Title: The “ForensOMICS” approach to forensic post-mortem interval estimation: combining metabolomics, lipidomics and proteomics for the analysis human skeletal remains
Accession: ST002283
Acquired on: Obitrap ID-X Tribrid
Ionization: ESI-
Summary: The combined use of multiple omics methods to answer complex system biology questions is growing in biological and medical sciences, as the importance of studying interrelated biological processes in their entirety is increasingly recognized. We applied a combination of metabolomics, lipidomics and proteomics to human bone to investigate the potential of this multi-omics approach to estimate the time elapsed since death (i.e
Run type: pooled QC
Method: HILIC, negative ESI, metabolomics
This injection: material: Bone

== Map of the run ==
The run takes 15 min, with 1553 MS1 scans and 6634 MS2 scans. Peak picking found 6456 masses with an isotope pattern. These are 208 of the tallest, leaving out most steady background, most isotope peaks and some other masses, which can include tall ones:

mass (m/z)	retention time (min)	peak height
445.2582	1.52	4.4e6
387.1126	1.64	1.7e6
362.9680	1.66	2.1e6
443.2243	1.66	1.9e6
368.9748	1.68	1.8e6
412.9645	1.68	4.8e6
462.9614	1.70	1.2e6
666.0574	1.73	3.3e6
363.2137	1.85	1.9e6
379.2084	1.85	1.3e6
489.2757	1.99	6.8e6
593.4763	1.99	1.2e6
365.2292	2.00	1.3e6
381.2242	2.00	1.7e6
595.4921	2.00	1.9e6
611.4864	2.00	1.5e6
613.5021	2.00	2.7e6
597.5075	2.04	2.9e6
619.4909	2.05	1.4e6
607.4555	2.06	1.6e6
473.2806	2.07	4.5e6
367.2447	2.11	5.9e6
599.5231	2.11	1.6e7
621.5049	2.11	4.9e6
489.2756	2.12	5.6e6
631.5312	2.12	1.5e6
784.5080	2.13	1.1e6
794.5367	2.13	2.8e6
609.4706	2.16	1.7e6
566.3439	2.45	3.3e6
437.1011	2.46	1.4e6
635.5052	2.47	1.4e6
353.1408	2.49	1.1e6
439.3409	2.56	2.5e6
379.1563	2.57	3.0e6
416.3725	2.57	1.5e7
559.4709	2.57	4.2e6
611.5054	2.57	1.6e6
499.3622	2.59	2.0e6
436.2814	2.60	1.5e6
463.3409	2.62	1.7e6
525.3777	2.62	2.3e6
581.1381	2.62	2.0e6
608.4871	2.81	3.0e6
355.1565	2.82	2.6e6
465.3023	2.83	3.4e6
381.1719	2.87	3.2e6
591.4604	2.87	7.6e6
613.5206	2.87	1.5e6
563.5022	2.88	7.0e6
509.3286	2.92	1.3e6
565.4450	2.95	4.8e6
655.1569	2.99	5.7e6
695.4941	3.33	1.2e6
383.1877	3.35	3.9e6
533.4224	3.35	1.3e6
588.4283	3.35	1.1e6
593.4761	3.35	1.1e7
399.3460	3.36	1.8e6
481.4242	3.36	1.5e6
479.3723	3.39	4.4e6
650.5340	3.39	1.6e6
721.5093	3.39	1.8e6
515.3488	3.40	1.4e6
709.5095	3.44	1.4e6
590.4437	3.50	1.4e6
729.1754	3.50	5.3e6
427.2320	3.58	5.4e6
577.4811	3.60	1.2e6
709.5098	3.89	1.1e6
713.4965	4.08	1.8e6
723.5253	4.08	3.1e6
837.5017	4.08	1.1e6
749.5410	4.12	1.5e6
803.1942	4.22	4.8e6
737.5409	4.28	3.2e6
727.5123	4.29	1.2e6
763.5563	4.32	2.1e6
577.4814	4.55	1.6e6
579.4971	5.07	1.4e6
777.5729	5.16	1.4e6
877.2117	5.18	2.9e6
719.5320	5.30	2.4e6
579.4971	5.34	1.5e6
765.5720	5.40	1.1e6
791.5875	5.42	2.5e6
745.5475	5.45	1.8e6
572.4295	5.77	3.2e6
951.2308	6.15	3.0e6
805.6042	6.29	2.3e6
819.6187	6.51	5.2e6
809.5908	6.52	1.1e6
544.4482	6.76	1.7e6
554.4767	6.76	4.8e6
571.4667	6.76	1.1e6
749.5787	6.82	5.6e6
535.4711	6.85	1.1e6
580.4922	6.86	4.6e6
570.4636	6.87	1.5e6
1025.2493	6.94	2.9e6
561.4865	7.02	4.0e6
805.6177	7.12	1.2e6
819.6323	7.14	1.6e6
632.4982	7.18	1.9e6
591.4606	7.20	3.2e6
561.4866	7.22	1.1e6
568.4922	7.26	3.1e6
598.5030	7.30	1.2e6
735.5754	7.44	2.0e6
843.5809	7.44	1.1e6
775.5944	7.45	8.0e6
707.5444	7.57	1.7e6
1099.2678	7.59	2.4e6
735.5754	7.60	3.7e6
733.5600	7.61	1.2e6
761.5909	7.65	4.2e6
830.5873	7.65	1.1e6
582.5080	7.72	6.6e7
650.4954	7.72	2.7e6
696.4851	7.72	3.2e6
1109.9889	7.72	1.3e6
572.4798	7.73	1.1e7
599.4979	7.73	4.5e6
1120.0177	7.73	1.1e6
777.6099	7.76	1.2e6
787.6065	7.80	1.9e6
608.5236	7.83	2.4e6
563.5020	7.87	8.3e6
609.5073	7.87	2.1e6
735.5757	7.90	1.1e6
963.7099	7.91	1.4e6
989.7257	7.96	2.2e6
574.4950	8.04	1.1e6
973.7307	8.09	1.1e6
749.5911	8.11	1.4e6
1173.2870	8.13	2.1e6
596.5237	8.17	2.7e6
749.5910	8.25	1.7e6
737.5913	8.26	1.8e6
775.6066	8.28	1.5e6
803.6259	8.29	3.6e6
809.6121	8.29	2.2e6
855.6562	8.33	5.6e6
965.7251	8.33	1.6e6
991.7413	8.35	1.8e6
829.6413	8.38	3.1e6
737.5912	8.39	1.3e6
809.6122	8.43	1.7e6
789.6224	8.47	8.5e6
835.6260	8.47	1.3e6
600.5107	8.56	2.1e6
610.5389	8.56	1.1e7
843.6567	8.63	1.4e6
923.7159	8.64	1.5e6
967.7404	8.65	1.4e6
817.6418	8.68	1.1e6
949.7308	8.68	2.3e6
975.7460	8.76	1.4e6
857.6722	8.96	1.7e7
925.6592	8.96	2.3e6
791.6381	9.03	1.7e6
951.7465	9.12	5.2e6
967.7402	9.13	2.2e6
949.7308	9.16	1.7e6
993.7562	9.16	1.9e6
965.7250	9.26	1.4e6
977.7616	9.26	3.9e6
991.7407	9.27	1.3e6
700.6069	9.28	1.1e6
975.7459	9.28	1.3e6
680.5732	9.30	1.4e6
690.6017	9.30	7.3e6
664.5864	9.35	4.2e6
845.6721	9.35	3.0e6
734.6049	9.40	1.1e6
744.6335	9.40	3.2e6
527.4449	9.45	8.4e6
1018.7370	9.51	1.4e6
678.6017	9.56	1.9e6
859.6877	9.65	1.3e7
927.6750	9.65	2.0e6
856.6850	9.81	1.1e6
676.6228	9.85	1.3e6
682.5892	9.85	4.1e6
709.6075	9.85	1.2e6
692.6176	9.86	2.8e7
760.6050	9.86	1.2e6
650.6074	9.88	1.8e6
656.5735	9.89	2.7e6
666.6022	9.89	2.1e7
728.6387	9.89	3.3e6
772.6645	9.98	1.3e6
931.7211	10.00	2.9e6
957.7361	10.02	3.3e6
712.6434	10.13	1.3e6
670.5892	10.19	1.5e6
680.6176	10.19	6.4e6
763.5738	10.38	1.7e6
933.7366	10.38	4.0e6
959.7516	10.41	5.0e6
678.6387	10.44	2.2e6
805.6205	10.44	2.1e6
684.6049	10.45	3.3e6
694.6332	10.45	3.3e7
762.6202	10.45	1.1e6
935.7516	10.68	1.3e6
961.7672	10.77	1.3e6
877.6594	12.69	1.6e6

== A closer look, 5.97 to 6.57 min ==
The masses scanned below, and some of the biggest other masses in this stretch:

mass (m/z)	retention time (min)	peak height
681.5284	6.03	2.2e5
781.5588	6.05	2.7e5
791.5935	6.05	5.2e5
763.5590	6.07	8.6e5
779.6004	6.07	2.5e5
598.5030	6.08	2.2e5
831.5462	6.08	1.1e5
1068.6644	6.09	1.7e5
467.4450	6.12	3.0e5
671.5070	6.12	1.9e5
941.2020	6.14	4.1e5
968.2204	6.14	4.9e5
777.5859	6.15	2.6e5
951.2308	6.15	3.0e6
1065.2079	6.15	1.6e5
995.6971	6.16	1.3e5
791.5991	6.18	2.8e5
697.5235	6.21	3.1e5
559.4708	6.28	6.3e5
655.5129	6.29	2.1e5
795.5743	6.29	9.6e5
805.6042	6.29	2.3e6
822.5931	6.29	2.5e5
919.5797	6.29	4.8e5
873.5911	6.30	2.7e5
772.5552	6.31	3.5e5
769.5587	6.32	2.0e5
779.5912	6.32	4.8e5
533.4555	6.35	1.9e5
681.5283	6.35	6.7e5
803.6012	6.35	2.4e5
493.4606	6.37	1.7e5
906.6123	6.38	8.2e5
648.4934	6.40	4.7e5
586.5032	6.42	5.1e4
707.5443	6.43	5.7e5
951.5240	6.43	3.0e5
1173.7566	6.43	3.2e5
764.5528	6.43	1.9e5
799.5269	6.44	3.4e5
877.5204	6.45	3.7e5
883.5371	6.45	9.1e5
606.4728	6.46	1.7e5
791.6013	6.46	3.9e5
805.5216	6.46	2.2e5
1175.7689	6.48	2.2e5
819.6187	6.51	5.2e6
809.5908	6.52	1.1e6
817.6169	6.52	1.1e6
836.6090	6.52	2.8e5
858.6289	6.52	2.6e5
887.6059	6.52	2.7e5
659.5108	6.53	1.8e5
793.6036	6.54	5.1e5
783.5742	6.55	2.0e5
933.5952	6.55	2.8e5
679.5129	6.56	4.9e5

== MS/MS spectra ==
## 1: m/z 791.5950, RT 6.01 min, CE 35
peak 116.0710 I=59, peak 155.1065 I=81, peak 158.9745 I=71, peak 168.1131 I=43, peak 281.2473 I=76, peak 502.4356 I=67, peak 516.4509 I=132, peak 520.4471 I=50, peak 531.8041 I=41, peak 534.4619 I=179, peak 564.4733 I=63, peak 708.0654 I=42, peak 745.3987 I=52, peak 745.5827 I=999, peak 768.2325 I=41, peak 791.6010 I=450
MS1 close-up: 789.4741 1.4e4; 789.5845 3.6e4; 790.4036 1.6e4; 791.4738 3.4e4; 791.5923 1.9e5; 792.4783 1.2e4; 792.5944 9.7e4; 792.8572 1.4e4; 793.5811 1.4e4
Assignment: Ion formula probably C47H83O9-. This scan alone may not settle the call.

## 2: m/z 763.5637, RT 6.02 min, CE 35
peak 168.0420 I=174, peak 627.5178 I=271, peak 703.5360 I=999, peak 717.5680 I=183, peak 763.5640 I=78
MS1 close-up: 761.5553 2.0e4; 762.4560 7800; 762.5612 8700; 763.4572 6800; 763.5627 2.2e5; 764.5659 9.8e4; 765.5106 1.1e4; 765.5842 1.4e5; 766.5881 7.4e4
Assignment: Ion formula probably C40H80N2O9P-. This scan alone may not settle the call. Estimated probability 0.76.
Assigned peaks:
- 763.5640 precursor
- 703.5360 C38H76N2O7P- loss of C2H4O2
- 168.0420 C4H11NO4P-

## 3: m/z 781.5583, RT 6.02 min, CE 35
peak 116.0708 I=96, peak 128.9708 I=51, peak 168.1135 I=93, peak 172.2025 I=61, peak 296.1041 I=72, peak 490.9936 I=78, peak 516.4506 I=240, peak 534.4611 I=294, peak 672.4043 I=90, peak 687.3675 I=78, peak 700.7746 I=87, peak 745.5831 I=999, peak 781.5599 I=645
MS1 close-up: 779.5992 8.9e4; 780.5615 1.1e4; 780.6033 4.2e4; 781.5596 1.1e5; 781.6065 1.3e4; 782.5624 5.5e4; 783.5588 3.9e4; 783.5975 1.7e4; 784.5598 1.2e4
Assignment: Mass differences fit HCl to 745.5831.

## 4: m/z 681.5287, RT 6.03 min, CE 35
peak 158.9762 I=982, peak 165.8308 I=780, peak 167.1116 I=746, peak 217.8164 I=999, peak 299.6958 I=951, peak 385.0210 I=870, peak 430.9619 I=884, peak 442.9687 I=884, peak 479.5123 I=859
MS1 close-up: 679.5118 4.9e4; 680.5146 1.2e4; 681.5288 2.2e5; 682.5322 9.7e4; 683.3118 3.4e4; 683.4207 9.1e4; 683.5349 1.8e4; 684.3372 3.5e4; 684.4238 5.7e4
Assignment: Reads as inorganic or metal-containing ion. Estimated probability 0.65.

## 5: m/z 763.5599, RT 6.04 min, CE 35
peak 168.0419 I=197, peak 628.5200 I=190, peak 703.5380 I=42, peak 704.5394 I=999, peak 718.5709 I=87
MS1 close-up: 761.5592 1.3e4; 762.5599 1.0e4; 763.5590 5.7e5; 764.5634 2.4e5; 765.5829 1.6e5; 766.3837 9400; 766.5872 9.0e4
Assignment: Ion formula probably C40H80N2O9P-. Estimated probability 0.78.
Assigned peaks:
- 703.5380 C38H76N2O7P- loss of C2H4O2
- 168.0419 C4H11NO4P-

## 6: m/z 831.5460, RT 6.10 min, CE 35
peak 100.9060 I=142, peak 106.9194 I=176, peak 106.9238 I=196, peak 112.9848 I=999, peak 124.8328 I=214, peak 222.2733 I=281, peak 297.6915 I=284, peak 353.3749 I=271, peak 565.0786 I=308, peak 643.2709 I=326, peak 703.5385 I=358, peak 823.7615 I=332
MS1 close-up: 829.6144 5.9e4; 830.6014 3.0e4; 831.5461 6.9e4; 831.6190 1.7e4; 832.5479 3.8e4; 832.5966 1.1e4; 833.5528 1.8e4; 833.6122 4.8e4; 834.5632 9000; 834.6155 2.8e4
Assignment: Ion formula probably C41H81N2NaO11P-. This ion alone may not settle the call. Much of the strong signal is not assigned to this ion.

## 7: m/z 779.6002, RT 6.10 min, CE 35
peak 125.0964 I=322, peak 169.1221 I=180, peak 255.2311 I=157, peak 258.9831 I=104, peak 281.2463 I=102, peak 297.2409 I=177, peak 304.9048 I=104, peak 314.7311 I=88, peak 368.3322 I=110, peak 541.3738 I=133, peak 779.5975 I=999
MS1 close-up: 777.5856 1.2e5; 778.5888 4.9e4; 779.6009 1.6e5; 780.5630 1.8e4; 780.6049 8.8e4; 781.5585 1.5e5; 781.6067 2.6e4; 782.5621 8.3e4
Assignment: Ion C46H83O9-, likely [M-H]- of C46H84O9; structure open. This scan alone may not settle the call. Estimated probability 0.90.
Assigned peaks:
- 779.5975 precursor
- 541.3738 C30H53O8-
- 297.2409 C18H33O3-
- 281.2463 C18H33O2-
- 255.2311 C16H31O2-
- 169.1221 C10H17O2-
- 125.0964 C8H13O-

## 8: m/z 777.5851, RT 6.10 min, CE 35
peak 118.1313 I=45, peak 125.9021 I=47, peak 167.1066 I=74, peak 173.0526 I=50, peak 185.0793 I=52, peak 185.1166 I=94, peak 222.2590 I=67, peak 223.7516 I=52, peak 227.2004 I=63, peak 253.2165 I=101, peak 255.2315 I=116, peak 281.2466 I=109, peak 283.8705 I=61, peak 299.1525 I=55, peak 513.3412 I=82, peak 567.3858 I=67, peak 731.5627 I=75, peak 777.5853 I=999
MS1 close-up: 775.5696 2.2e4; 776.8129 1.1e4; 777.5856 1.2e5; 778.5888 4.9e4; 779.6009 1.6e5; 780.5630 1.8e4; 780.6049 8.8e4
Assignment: Ion formula probably C46H81O9-.
Assigned peaks:
- 777.5853 precursor
- 567.3858 C32H55O8-
- 513.3412 C28H49O8-
- 281.2466 C18H33O2-
- 255.2315 C16H31O2-
- 253.2165 C16H29O2-
- 227.2004 C14H27O2-
- 185.1166 C10H17O3-
- 167.1066 C10H15O2-

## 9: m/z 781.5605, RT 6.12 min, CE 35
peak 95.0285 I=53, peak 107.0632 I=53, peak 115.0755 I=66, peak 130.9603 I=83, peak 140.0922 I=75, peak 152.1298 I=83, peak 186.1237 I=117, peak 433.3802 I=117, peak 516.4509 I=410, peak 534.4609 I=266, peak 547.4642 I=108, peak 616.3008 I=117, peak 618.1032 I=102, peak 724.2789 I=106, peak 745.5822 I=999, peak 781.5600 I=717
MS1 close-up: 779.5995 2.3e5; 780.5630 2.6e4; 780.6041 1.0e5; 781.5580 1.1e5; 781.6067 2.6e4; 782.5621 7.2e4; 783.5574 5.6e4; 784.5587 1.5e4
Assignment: Mass differences fit HCl to 745.5822.

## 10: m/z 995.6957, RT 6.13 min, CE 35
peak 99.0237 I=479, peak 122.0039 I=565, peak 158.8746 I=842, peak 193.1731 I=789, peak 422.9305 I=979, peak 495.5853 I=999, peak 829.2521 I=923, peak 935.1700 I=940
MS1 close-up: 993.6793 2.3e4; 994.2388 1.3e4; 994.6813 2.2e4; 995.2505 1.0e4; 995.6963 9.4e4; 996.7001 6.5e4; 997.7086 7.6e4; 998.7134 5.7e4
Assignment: Ion formula probably C56H100O12P-. This scan alone may not settle the call. Much of the strong signal is not assigned to this ion.

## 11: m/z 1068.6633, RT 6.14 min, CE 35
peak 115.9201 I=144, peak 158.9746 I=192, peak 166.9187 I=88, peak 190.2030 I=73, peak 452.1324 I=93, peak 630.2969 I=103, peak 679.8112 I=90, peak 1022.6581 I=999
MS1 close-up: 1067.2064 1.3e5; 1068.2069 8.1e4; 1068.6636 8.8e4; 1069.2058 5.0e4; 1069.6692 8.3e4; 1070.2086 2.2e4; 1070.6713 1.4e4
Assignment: Ion formula probably C53H98NO20-. This scan alone may not settle the call. Estimated probability 0.73. The spectrum may be mixed.
Assigned peaks:
- 1022.6581 C52H96NO18- loss of CH2O2
- 630.2969 C26H48NO16-
- 452.1324 C24H22NO8-

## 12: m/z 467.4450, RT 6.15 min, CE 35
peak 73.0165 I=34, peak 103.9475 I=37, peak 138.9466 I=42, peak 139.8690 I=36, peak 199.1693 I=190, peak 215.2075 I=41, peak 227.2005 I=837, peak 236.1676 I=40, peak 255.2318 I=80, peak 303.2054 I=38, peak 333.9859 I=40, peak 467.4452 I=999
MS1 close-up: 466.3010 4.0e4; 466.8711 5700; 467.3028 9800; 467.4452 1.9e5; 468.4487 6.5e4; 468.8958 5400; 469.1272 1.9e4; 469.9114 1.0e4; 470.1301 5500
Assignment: Ion C30H59O3-, likely [M-H]- of C30H60O3; structure open. Estimated probability 0.74.
Assigned peaks:
- 467.4452 precursor
- 255.2318 C16H31O2-
- 227.2005 C14H27O2-
- 199.1693 C12H23O2-
Ranked candidates for C30H60O3 [M-H]-:
- 16-hydroxyhexadecyl tetradecanoate, CCCCCCCCCCCCCC(=O)OCCCCCCCCCCCCCCCCO, p=7%
- 2-hydroxyhexadecyl tetradecanoate, CCCCCCCCCCCCCCC(O)COC(=O)CCCCCCCCCCCCC, p=4%
- not listed, p=89%

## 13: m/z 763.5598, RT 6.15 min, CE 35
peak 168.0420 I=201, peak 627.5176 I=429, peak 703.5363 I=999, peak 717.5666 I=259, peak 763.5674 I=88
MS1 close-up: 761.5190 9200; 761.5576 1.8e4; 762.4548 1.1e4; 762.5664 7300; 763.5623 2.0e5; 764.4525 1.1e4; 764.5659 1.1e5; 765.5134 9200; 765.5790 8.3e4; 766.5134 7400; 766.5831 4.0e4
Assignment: Ion formula probably C40H80N2O9P-. This scan alone may not settle the call. Estimated probability 0.76.
Assigned peaks:
- 703.5363 C38H76N2O7P- loss of C2H4O2
- 168.0420 C4H11NO4P-

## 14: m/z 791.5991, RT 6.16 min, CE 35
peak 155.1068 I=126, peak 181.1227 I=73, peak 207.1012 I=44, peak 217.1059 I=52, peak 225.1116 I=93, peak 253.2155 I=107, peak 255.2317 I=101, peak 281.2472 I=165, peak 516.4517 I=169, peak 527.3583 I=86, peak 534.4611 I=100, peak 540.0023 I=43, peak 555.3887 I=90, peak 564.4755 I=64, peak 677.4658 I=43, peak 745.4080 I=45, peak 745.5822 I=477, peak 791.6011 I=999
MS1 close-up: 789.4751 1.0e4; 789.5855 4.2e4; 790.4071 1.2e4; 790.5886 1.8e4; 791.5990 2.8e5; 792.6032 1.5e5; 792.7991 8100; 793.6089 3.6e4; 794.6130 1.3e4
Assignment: Ion formula probably C47H83O9-. This scan alone may not settle the call. Estimated probability 0.88.
Assigned peaks:
- 791.6011 precursor
- 677.4658 C39H65O9-
- 555.3887 C31H55O8-
- 527.3583 C29H51O8-
- 281.2472 C18H33O2-
- 255.2317 C16H31O2-
- 253.2155 C16H29O2-
- 225.1116 C12H17O4-
- 217.1059 C10H17O5-
- 207.1012 C12H15O3-
- 181.1227 C11H17O2-
- 155.1068 C9H15O2-

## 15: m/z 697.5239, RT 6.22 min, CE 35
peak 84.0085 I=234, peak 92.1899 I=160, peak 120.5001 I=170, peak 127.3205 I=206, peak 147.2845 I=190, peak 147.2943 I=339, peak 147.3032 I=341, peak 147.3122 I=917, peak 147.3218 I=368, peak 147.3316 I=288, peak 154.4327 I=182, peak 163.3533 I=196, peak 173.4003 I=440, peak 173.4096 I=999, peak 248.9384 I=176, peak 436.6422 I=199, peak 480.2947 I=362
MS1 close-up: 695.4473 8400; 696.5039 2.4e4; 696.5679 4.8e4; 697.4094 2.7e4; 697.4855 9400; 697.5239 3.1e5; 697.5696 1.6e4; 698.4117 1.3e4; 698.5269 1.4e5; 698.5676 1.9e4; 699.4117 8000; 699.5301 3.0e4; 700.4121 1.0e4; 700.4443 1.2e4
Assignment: Ion formula probably C40H73O9-. This ion alone may not settle the call. Much of the strong signal is not assigned to this ion.

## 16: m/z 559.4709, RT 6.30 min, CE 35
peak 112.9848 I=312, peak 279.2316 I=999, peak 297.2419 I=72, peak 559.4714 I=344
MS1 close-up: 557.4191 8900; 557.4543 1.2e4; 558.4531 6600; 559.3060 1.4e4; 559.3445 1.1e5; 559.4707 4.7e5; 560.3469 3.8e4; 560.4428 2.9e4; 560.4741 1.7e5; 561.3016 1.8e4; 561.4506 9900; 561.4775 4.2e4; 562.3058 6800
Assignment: Composition C36H63O4-; not identified further. Estimated probability 1.00.
Assigned peaks:
- 559.4714 precursor
- 297.2419 C18H33O3-
- 279.2316 C18H31O2-

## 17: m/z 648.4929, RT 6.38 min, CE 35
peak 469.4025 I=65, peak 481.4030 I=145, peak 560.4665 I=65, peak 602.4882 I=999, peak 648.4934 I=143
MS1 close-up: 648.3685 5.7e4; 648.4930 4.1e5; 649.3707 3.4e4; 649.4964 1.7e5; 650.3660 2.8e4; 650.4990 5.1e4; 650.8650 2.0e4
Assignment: Composition C37H66N3O6-; not identified further. Estimated probability 0.99. Class: Prenol lipids.
Assigned peaks:
- 648.4934 precursor
- 602.4882 C36H64N3O4- loss of CH2O2

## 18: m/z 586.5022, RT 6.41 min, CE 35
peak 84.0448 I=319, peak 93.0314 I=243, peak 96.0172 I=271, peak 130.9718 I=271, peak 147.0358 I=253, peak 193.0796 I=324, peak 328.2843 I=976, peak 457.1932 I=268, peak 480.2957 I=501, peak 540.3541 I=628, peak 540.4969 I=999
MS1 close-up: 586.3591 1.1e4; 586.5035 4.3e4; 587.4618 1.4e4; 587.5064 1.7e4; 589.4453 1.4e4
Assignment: Ion formula probably C34H68NO6-. Much of the strong signal is not assigned to this ion.

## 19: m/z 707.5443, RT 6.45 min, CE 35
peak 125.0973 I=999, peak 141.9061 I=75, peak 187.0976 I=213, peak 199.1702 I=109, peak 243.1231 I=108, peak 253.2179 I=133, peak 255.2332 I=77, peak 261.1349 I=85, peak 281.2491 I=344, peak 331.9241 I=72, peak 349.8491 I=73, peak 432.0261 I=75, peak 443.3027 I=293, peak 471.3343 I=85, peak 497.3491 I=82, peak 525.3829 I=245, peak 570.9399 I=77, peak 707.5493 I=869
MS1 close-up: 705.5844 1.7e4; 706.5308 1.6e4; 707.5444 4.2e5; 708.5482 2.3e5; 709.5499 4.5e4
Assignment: Ion formula probably C42H75O8-.
Assigned peaks:
- 707.5493 precursor
- 497.3491 C28H49O7-
- 471.3343 C26H47O7-
- 443.3027 C24H43O7-
- 281.2491 C18H33O2-
- 261.1349 C12H21O6-
- 255.2332 C16H31O2-
- 253.2179 C16H29O2-
- 243.1231 C12H19O5-
- 199.1702 C12H23O2-
- 187.0976 C9H15O4-
- 125.0973 C8H13O-

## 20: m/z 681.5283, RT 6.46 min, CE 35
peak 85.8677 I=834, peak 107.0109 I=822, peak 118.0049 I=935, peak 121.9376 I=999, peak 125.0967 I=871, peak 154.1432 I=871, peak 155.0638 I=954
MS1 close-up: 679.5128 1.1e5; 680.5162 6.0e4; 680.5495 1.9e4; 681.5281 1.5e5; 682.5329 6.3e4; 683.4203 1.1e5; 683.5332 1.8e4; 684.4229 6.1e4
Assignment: Composition C40H73O8-; not identified further. This scan alone may not settle the call. Much of the strong signal is not assigned to this ion.

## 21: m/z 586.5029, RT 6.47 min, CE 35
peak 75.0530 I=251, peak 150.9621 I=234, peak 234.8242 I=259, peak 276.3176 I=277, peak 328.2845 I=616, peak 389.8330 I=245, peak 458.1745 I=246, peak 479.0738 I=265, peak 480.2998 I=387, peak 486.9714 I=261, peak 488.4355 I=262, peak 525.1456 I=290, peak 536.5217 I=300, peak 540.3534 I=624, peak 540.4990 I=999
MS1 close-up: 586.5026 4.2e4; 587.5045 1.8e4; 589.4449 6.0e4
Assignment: Composition C34H68NO6-; not identified further. This scan alone may not settle the call. Much of the strong signal is not assigned to this ion.

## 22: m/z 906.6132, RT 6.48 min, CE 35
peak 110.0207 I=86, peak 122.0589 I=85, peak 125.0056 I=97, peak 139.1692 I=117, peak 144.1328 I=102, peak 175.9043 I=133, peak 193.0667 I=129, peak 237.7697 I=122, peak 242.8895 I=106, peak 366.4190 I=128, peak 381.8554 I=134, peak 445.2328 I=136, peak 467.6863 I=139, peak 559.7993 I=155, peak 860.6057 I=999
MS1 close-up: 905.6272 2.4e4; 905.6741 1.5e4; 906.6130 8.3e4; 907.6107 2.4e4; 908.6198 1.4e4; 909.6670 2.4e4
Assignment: Ion formula probably C47H88NO15-. This scan alone may not settle the call. Estimated probability 0.70.
Assigned peaks:
- 860.6057 C46H86NO13- loss of CH2O2
- 445.2328 C29H33O4-
- 193.0667 C14H9O-

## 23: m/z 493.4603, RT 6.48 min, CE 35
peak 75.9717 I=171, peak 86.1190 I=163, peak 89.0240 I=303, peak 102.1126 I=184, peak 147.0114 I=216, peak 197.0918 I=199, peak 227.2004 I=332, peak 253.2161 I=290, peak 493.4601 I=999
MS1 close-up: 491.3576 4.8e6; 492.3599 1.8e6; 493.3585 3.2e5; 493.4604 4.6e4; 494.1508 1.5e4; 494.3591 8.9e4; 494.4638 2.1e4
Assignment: Ion formula probably C32H61O3-. This scan alone may not settle the call. The spectrum may be mixed.

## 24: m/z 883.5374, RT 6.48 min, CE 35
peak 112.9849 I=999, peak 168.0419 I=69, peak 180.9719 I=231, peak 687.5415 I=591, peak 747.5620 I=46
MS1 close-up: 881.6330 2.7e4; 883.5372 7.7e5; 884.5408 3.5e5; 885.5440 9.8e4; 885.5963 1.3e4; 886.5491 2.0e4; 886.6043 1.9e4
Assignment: Ion formula probably C47H80O13P-. This scan alone may not settle the call. Much of the strong signal is not assigned to this ion.

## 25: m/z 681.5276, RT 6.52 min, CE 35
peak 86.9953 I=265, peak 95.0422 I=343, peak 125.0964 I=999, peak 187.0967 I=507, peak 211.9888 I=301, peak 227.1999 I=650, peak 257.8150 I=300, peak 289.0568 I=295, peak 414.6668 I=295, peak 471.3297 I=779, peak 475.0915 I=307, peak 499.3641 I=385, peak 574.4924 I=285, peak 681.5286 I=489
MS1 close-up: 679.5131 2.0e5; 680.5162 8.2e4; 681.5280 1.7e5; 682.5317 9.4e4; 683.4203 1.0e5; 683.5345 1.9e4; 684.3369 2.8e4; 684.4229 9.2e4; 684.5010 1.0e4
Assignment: Ion formula probably C40H73O8-.
Assigned peaks:
- 681.5286 precursor
- 499.3641 C28H51O7-
- 471.3297 C26H47O7-
- 227.1999 C14H27O2-
- 187.0967 C9H15O4-
- 125.0964 C8H13O-

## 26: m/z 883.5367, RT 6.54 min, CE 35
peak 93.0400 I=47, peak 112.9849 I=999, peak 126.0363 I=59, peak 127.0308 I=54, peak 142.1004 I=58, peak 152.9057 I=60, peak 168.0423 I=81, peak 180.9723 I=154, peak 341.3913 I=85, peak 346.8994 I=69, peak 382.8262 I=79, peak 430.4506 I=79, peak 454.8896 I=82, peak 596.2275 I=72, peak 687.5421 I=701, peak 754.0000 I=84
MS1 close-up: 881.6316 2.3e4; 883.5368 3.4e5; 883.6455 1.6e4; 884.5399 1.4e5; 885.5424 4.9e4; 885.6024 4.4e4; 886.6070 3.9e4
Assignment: Ion formula probably C47H80O13P-. This scan alone may not settle the call. Much of the strong signal is not assigned to this ion.

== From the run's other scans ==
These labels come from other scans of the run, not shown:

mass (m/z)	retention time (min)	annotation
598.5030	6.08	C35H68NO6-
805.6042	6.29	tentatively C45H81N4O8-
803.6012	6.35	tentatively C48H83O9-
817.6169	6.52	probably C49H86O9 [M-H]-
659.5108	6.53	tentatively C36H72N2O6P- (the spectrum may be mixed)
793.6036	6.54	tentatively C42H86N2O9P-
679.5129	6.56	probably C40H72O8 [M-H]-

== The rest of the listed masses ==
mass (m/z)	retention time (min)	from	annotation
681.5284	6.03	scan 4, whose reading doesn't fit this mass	unassigned
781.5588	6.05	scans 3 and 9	unassigned
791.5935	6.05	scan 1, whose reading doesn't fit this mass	unassigned
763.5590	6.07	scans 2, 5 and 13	tentatively C40H80N2O9P-
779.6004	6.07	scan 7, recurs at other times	probably C46H84O9 [M-H]- (perhaps background, or a peak's tail)
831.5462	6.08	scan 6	tentatively C41H81N2NaO11P- (the spectrum may be mixed)
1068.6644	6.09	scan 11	tentatively C53H98NO20- (the spectrum may be mixed)
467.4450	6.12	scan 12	probably C30H60O3 [M-H]-
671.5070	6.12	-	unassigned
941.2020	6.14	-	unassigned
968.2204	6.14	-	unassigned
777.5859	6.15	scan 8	tentatively C46H81O9-
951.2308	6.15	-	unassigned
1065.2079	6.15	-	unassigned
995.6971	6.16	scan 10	tentatively C56H100O12P- (the spectrum may be mixed)
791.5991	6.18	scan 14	tentatively C47H83O9-
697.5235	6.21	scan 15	tentatively C40H73O9- (the spectrum may be mixed)
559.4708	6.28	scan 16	C36H63O4-
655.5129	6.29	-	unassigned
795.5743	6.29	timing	probably [M+Cl]- of the molecule that gives 805.6042 (tentatively C44H80N4O6)
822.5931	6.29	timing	probably [M+NO3]- of the molecule that gives 805.6042 (tentatively C44H80N4O6)
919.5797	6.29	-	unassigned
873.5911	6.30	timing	probably [M+HCOO+HCOONa]- of the molecule that gives 805.6042 (tentatively C44H80N4O6)
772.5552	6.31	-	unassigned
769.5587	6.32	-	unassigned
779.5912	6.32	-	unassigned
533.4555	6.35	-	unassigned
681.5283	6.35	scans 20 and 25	probably C40H73O8- (the spectrum may be mixed)
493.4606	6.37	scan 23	tentatively C32H61O3- (the spectrum may be mixed)
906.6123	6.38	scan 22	tentatively C47H88NO15-
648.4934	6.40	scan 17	C37H66N3O6-
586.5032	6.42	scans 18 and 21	tentatively C34H68NO6- (the spectrum may be mixed)
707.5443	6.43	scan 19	tentatively C42H75O8-
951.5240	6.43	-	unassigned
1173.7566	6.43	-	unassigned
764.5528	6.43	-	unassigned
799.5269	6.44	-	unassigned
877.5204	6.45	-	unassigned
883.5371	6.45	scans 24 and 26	tentatively C47H80O13P- (the spectrum may be mixed)
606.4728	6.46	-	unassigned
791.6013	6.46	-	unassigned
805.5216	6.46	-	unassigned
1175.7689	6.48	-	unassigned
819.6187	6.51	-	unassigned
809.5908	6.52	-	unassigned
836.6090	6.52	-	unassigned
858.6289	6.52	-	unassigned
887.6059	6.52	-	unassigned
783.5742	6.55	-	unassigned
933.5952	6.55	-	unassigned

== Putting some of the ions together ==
- At 6.29 min, 4 masses probably come from one molecule, C44H80N4O6: 805.6042 [M+HCOO]-, 795.5743 [M+Cl]-, 822.5931 [M+NO3]- and 873.5911 [M+HCOO+HCOONa]-.